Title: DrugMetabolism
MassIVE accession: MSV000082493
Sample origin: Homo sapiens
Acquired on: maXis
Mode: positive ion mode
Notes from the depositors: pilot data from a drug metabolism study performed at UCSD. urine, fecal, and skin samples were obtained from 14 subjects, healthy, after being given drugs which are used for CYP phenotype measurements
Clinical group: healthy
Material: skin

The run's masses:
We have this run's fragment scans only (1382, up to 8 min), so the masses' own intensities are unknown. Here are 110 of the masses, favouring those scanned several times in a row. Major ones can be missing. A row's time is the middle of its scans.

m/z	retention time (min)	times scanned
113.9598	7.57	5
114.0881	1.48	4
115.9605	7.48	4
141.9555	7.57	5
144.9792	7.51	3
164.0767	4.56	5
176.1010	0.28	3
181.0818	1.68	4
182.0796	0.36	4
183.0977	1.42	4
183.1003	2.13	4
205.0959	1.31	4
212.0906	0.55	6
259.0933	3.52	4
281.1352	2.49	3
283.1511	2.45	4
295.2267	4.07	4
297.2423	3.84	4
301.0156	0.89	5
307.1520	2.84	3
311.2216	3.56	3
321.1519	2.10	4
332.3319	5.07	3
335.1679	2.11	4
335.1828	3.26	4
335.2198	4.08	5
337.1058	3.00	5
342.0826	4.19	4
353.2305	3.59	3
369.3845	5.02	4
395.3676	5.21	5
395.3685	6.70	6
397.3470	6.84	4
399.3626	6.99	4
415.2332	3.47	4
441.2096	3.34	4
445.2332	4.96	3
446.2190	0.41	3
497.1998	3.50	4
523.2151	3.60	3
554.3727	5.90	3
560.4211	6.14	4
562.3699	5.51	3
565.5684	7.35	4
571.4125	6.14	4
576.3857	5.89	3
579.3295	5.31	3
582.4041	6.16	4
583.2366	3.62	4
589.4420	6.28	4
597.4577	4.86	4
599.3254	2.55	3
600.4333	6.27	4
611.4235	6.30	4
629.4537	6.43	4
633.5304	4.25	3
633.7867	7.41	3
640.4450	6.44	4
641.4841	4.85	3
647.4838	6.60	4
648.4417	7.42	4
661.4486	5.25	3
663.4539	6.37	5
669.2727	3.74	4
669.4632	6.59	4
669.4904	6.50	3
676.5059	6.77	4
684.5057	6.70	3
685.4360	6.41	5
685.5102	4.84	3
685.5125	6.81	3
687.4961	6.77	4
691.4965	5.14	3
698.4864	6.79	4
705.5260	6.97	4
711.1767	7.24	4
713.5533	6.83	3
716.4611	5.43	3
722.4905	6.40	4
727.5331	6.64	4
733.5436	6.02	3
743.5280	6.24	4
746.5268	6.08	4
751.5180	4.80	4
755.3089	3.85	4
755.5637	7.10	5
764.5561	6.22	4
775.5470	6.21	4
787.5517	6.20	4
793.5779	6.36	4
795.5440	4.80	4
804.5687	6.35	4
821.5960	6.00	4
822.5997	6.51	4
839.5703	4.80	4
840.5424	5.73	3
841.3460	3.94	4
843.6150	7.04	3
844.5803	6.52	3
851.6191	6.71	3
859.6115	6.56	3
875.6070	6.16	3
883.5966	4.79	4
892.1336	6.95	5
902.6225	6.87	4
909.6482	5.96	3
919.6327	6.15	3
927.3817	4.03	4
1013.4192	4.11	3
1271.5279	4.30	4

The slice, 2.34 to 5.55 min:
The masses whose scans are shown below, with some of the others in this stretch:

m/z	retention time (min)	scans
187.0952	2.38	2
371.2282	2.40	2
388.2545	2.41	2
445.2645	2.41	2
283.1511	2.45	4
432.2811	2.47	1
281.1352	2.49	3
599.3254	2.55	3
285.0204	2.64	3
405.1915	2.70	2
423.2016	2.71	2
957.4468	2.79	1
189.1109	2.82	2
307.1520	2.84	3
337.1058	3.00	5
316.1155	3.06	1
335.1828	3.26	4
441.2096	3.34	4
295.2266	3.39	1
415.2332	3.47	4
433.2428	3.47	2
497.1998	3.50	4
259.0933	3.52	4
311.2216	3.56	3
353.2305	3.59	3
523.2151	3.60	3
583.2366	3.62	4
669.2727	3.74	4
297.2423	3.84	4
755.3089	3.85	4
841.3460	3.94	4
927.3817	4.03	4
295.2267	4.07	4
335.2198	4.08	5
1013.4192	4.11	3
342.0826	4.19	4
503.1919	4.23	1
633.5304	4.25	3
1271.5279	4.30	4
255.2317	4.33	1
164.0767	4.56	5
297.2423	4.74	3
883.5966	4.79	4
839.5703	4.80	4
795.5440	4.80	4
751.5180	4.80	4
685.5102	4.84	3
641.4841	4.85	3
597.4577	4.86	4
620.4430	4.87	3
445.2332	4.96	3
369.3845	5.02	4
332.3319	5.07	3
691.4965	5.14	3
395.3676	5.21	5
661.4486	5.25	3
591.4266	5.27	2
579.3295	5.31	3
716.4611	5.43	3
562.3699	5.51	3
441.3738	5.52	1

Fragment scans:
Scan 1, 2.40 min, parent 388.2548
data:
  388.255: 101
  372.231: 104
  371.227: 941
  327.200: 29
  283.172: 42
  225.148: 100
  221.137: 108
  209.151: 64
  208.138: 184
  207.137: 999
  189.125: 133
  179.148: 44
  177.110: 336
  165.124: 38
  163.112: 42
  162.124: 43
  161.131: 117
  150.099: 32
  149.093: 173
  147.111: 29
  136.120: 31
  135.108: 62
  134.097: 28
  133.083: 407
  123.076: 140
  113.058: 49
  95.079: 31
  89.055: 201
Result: Likely Octaethylene glycol, OCCOCCOCCOCCOCCOCCOCCOCCO (C16H34O9, [M+NH4]+). Confidence 0.82.
Ranked candidates for C16H34O9 [M+NH4]+:
- Octaethylene glycol, OCCOCCOCCOCCOCCOCCOCCOCCO: 0.82
- not listed: 0.18

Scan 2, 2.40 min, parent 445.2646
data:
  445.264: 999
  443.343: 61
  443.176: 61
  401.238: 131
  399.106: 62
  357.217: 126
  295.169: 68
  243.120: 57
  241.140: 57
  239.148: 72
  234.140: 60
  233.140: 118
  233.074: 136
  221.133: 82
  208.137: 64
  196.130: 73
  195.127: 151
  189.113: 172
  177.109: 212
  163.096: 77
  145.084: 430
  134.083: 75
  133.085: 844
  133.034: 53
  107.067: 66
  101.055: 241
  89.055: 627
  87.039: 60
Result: Ion C19H41O11+, likely [M+H]+ of C19H40O11; structure open. Confidence 0.93.
Ranked candidates for C19H40O11 [M+H]+:
- OCCOCCOCCOCCOCC(O)COCCOCCOCCOCCO (in silico): 0.06
- OCCOCCOCCOCCOCCOCC(O)COCCOCCOCCO (in silico): 0.05
- not listed: 0.89

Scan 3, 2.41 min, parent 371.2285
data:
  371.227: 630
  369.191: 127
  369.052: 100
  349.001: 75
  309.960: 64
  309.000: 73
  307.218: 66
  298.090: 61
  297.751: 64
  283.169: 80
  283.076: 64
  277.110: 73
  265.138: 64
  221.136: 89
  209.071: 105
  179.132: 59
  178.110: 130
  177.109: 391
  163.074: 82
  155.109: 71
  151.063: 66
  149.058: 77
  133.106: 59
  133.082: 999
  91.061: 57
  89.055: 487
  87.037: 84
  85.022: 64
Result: Elutes with scan 1, and together they fit one molecule, C16H34O9, as [M+NH4]+ there and [M+H]+ here. The ion is then C16H35O9+.

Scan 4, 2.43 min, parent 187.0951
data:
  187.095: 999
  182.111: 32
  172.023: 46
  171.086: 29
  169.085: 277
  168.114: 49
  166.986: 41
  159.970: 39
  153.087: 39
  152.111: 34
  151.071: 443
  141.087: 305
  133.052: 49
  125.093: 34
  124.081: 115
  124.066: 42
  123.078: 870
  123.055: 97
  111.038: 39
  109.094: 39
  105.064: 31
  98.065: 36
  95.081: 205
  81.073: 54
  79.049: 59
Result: Composition C9H15O4+; not identified further. This scan alone may not settle the call.

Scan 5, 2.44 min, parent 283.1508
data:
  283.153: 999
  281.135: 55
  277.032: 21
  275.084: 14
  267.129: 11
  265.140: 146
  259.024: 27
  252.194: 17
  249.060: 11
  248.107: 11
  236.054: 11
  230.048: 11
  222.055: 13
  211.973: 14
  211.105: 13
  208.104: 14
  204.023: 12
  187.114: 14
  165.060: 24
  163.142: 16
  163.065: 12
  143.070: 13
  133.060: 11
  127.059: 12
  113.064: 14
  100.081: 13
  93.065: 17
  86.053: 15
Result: Ion formula probably C15H23O5+. This scan alone may not settle the call.

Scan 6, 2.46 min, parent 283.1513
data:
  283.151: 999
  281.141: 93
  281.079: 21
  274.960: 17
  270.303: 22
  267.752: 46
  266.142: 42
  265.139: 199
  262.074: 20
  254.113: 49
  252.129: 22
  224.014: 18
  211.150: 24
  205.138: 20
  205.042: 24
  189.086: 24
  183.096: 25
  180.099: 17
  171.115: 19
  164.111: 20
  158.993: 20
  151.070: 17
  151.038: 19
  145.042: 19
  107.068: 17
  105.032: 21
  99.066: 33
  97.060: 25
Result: Ion formula probably C15H23O5+. This scan alone may not settle the call.

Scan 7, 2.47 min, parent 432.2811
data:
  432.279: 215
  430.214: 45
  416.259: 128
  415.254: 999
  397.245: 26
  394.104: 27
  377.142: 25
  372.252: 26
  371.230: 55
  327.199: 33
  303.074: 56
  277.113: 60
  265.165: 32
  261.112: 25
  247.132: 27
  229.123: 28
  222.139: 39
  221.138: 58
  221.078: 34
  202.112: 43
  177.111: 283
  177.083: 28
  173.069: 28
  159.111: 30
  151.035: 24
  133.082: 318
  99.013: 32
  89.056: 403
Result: Composition C18H42NO10+; not identified further. Another ion of the same compound would help confirm this. Confidence 0.93.

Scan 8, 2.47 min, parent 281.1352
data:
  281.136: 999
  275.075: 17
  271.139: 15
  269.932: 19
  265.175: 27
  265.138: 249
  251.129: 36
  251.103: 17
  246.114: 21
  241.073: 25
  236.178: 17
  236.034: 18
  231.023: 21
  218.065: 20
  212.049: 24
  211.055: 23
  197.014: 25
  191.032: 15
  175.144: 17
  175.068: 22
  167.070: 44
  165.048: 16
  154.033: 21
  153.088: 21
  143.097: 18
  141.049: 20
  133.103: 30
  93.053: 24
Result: Ion formula probably C15H21O5+. This scan alone may not settle the call.

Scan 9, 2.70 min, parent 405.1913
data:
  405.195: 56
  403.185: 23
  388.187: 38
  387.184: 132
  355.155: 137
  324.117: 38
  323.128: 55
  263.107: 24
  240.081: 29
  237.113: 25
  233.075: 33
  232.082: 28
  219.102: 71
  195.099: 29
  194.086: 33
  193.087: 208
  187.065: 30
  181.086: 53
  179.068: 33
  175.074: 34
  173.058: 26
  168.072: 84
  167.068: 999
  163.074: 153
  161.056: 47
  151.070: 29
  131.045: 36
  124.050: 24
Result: Peaks explained: 355.155 C21H23O5+, 323.128 C20H19O4+, 219.102 C13H15O3+, 193.087 C11H13O3+, 167.068 C9H11O3+, 163.074 C10H11O2+. Composition C22H29O7+; not identified further. Confidence 1.00.

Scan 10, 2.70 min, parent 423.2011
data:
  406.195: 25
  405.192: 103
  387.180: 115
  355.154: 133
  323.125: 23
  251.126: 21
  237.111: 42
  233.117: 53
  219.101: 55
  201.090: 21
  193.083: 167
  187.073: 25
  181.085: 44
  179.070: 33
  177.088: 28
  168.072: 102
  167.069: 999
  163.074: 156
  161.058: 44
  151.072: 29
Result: Fragments: 405.192 C22H29O7+, 387.180 C22H27O6+, 355.154 C21H23O5+, 193.083 C11H13O3+, 167.069 C9H11O3+, 163.074 C10H11O2+. [M+H]+ of C22H30O8; best candidate, uncertain: 5,5'-Dimethoxysecoisolariciresinol, COc1cc(CC(CO)C(CO)Cc2cc(OC)c(O)c(OC)c2)cc(OC)c1O. Confidence 0.58.
Ranked candidates for C22H30O8 [M+H]+:
- 5,5'-Dimethoxysecoisolariciresinol, COc1cc(CC(CO)C(CO)Cc2cc(OC)c(O)c(OC)c2)cc(OC)c1O: 0.58
- not listed: 0.42

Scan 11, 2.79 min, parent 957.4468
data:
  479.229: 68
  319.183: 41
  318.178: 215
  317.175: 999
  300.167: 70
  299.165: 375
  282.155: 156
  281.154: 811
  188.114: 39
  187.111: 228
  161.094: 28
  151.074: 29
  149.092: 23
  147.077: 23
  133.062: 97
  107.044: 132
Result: Peaks explained: 317.175 C19H25O4+, 299.165 C19H23O3+, 281.154 C19H21O2+, 187.111 C13H15O+. Composition C50H69O18+; not identified further. Confidence 0.94.

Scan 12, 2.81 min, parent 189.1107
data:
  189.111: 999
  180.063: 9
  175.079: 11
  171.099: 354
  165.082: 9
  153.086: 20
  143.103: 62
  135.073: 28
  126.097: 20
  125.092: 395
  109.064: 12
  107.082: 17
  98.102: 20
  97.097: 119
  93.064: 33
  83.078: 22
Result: [M+H]+ of Azelaic acid (C9H16O4); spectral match. O=C(O)CCCCCCCC(=O)O Lipid shorthand: FA 9:1;O2.

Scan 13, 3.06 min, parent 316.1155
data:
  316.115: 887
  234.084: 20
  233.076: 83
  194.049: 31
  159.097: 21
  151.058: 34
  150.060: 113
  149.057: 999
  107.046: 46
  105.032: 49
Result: Composition C15H19NNaO5+; not identified further. Confidence 0.90. Class: Benzene and substituted derivatives. Another ion of the same compound would help confirm this.

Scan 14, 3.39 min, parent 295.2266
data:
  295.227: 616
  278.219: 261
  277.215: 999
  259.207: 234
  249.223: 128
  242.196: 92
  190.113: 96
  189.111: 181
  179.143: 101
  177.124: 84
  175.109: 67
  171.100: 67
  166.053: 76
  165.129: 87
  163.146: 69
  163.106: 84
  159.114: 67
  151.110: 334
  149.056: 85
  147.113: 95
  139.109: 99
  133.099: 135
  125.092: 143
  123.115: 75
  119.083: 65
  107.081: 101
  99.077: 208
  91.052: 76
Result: Fragments: 277.215 C18H29O2+, 151.110 C10H15O+, 133.099 C10H13+. Composition C18H31O3+; not identified further. Confidence 1.00.

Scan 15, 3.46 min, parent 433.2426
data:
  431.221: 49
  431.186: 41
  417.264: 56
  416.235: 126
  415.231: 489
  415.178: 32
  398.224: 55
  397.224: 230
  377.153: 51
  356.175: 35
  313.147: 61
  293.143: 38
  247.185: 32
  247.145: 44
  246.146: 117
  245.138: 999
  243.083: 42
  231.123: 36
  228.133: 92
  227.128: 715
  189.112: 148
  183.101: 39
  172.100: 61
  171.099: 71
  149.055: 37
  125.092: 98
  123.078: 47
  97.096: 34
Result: Ion formula probably C21H37O9+.

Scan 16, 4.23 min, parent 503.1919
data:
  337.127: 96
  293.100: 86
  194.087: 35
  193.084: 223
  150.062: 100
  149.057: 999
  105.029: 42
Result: Ion C26H31O10+, likely [M+H]+ of C26H30O10; structure open. Confidence 0.99.
Ranked candidates for C26H30O10 [M+H]+:
- O=C(CCC(=O)OCCOCCOC(=O)c1ccccc1)OCCOCCOC(=O)c1ccccc1 (in silico): 0.22
- not listed: 0.78

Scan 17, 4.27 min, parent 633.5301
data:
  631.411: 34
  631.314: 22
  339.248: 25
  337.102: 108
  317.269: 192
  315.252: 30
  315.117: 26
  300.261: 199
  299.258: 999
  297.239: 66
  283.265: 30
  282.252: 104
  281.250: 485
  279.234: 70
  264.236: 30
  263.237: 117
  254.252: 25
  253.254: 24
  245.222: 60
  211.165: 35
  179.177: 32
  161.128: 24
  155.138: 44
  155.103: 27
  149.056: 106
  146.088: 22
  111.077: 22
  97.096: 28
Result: Composition C36H73O8+; not identified further. Confidence 1.00. Class: Fatty Acyls.

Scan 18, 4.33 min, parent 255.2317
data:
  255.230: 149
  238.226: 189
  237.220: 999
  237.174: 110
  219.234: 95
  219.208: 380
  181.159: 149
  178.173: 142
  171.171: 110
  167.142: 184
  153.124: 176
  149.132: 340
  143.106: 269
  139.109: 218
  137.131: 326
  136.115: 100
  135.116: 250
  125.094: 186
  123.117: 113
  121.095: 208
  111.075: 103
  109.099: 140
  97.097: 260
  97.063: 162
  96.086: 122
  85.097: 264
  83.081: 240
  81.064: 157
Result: Assigned product ions: 237.220 C16H29O+, 219.208 C16H27+, 137.131 C10H17+. Composition C16H31O2+; not identified further. Confidence 1.00.

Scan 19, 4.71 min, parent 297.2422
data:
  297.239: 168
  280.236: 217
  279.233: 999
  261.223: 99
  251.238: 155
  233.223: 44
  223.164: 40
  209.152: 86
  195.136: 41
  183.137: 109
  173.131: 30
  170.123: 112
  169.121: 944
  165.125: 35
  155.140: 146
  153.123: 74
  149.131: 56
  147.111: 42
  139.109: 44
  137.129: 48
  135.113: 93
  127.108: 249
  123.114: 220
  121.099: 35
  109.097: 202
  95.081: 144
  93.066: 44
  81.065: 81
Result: Assigned ions: 279.233 C18H31O2+, 251.238 C17H31O+, 169.121 C10H17O2+. Composition C18H33O3+; not identified further. Confidence 1.00.

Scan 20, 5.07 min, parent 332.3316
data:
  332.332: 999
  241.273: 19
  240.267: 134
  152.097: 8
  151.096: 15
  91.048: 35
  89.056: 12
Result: Benzyl-dimethyl-tetradecylammonium, CCCCCCCCCCCCCC[N+](C)(C)Cc1ccccc1 or a close isomer (C23H42N, [M]+). Confidence 0.96. Class: Benzene and substituted derivatives.

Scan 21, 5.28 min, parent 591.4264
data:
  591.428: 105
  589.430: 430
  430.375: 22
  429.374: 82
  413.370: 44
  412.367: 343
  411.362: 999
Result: Ion C35H59O7+, likely [M+H]+ of C35H58O7; structure open. Confidence 0.95.
Ranked candidates for C35H58O7 [M+H]+:
- CCC(CCC(C)C1CCC2C3C(=O)C=C4CC(OC5OC(CO)C(O)C(O)C5O)CCC4(C)C3CCC12C)C(C)C: 0.47
- not listed: 0.53

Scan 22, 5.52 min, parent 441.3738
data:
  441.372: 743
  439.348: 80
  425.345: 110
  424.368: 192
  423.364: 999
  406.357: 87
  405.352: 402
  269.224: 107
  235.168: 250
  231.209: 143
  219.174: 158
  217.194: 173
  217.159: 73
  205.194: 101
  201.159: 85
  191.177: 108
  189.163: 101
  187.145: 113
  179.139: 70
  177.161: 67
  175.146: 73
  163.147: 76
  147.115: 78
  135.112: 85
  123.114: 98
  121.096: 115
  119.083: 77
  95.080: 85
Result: Fragment formulas: 423.364 C30H47O+, 405.352 C30H45+. Ion C30H49O2+, likely [M+H]+ of C30H48O2; structure open. Confidence 0.98.

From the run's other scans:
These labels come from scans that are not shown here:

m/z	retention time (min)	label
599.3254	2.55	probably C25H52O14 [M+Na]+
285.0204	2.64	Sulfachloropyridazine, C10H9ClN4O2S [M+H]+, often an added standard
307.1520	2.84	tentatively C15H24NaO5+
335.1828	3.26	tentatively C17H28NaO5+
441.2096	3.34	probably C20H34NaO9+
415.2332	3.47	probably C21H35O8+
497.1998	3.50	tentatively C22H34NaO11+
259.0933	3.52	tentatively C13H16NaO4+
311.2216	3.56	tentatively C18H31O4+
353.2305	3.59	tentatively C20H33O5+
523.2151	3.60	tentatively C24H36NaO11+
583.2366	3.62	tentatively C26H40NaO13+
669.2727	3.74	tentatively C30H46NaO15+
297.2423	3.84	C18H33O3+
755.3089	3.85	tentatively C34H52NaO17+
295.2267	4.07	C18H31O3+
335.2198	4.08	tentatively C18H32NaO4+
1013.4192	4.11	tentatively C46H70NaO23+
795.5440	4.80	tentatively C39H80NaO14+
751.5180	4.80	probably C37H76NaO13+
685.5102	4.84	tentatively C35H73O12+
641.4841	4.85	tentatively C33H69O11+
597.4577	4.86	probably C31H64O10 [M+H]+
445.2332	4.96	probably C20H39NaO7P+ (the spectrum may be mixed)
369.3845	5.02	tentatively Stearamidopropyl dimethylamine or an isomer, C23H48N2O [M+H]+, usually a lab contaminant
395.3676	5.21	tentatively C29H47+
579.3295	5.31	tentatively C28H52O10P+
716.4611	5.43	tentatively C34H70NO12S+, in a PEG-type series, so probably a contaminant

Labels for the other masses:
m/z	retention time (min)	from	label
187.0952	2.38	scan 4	probably C9H15O4+
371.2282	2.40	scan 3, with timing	probably [M+H]+ of the molecule that gives 388.2545 (likely Octaethylene glycol), usually a lab contaminant
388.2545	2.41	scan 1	likely Octaethylene glycol, C16H34O9 [M+NH4]+, usually a lab contaminant
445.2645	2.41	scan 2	probably C19H40O11 [M+H]+, in a PEG-type series, so probably a contaminant
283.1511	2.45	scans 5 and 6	tentatively C15H23O5+
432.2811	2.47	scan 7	probably C18H42NO10+
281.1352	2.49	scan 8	tentatively C15H21O5+
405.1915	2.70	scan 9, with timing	probably [M+H-H2O]+ of the molecule that gives 423.2016 (tentatively 5,5'-Dimethoxysecoisolariciresinol)
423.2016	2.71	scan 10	tentatively 5,5'-Dimethoxysecoisolariciresinol, C22H30O8 [M+H]+
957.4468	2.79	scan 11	C50H69O18+
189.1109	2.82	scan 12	putatively Azelaic acid, C9H16O4 [M+H]+
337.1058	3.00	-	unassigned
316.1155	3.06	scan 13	probably C15H19NNaO5+
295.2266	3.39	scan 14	C18H31O3+
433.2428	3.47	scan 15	tentatively C21H37O9+
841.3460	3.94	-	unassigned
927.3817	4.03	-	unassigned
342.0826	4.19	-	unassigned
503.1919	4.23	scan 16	probably C26H30O10 [M+H]+
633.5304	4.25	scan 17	C36H73O8+
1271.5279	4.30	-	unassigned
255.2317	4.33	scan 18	C16H31O2+
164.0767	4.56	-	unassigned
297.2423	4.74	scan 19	C18H33O3+
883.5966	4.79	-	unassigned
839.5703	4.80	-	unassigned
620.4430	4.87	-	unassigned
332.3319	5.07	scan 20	Benzyl-dimethyl-tetradecylammonium or an isomer, C23H42N [M]+, usually a lab contaminant
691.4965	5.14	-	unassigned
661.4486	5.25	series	probably an ethoxylated polymer, in a series 44.026 Da apart in neutral mass
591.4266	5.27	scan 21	probably C35H58O7 [M+H]+
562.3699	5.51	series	probably an ethoxylated polymer, in a series 44.026 Da apart in neutral mass
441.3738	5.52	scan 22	probably C30H48O2 [M+H]+

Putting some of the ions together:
- At 2.41 min, 2 masses probably come from one molecule, likely Octaethylene glycol (C16H34O9), usually a lab contaminant: 388.2545 [M+NH4]+ and 371.2282 [M+H]+.
- At 2.71 min, 2 masses probably come from one molecule, tentatively 5,5'-Dimethoxysecoisolariciresinol (C22H30O8): 423.2016 [M+H]+ and 405.1915 [M+H-H2O]+.